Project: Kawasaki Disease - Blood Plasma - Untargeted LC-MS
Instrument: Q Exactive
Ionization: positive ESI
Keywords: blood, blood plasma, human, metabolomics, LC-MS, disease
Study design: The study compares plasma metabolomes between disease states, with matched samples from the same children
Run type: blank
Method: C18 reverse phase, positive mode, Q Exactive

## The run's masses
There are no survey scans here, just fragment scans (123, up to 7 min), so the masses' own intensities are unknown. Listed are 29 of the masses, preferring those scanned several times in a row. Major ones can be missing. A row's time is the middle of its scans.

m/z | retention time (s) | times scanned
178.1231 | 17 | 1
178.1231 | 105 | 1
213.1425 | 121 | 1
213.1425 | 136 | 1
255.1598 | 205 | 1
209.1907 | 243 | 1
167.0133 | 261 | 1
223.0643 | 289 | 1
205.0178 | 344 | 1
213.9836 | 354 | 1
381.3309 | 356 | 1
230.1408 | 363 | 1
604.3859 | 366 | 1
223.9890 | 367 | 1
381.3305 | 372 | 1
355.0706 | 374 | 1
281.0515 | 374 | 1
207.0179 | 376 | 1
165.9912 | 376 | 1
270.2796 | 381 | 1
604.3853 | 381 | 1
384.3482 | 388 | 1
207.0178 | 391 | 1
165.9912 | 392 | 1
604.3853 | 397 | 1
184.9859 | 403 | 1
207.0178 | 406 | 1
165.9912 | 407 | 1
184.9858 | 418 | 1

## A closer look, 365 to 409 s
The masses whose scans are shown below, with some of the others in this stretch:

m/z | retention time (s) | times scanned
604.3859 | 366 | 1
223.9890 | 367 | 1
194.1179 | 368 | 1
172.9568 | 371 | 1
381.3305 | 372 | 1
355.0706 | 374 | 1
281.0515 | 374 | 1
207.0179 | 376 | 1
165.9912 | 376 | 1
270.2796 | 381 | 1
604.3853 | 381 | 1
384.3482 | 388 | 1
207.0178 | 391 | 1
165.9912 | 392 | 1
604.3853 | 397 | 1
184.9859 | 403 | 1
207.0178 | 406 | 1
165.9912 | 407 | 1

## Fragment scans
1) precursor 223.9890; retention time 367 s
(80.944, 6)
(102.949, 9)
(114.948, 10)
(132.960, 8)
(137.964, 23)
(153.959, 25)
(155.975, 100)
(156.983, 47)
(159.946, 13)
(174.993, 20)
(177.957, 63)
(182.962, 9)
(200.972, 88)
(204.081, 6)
Likely inorganic or metal-containing ion.

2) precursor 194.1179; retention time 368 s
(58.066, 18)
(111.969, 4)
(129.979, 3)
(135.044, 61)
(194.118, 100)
[M]+ of C11H16NO2; best candidate, uncertain: (4-carboxyphenyl)methyl-trimethylazanium, C[N+](C)(C)Cc1ccc(C(=O)O)cc1.
Annotated peaks: 58.066 = C3H8N+; 135.044 = C8H7O2+; 194.118 = C11H16NO2+ precursor
Possible structures for C11H16NO2 [M]+ (probability): (4-carboxyphenyl)methyl-trimethylazanium, C[N+](C)(C)Cc1ccc(C(=O)O)cc1, p=0.58; (3-carboxyphenyl)methyl-trimethylazanium, C[N+](C)(C)Cc1cccc(C(=O)O)c1, p=0.06; something else, p=0.36

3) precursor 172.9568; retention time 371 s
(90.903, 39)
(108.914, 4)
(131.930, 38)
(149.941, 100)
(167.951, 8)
Likely inorganic or metal-containing ion.

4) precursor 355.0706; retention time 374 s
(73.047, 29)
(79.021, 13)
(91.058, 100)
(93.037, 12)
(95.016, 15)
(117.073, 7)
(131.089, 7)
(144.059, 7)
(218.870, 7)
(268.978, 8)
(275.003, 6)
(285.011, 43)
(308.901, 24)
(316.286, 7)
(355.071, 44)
Likely siloxane background ion.

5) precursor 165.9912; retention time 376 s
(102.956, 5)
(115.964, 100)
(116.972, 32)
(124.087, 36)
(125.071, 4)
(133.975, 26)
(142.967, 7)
Likely inorganic or metal-containing ion.

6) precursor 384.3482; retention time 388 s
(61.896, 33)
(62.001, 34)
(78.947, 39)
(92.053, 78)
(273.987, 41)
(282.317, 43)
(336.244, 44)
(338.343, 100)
The ion is C23H46NO3+.

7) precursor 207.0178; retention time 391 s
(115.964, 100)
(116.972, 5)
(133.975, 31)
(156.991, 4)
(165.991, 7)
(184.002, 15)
Likely inorganic or metal-containing ion. A better scan would help confirm this.

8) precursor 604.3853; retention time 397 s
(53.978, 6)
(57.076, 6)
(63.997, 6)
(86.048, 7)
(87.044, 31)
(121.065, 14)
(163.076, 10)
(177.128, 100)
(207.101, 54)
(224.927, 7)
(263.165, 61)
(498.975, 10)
Likely Cc1cc(CCC(=O)OCCOCCOCCOC(=O)CCc2cc(C)c(O)c(C(C)(C)C)c2)cc(C(C)(C)C)c1O (C34H50O8, [M+NH4]+). Likely class: Benzene and substituted derivatives.
Annotated peaks: 87.044 = C4H7O2+; 121.065 = C8H9O+; 163.076 = C10H11O2+; 177.128 = C12H17O+ (*Cc1cc(C)c(O)c(C(C)(C)C)c1); 207.101 = C12H15O3+; 263.165 = C16H23O3+ (*CCOC(=O)CCc1cc(C)c(O)c(C(C)(C)C)c1)
Possible structures for C34H50O8 [M+NH4]+ (probability): Cc1cc(CCC(=O)OCCOCCOCCOC(=O)CCc2cc(C)c(O)c(C(C)(C)C)c2)cc(C(C)(C)C)c1O, p=0.83; something else, p=0.17

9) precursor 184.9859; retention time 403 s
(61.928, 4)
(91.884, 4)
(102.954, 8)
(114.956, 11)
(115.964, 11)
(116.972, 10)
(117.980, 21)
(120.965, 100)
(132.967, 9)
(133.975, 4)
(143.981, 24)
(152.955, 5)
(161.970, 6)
Likely inorganic or metal-containing ion. A better scan would help confirm this.

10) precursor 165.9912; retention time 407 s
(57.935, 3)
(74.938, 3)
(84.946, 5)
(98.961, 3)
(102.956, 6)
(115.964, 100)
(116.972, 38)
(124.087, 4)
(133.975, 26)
Likely inorganic or metal-containing ion.

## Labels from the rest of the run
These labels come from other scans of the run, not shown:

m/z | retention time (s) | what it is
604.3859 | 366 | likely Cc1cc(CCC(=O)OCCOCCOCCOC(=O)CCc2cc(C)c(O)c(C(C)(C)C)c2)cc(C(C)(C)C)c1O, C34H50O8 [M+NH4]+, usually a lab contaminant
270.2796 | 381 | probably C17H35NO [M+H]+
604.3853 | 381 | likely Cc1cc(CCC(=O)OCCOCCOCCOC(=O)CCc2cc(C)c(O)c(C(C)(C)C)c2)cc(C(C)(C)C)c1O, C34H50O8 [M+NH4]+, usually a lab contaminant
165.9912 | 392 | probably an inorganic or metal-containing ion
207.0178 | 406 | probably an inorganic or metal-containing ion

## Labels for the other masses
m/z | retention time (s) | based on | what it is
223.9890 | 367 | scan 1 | probably an inorganic or metal-containing ion
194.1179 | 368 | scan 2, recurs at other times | tentatively (4-carboxyphenyl)methyl-trimethylazanium, C11H16NO2 [M]+, usually a lab contaminant (perhaps background, or a peak's tail)
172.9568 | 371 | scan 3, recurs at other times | probably an inorganic or metal-containing ion (perhaps background, or a peak's tail)
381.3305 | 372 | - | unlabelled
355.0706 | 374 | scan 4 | probably a siloxane background ion
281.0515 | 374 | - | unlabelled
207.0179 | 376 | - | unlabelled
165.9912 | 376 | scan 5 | probably an inorganic or metal-containing ion
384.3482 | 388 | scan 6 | probably C23H46NO3+
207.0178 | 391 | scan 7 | probably an inorganic or metal-containing ion
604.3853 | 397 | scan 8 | likely Cc1cc(CCC(=O)OCCOCCOCCOC(=O)CCc2cc(C)c(O)c(C(C)(C)C)c2)cc(C(C)(C)C)c1O, C34H50O8 [M+NH4]+, usually a lab contaminant
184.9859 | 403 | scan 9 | probably an inorganic or metal-containing ion
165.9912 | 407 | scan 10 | probably an inorganic or metal-containing ion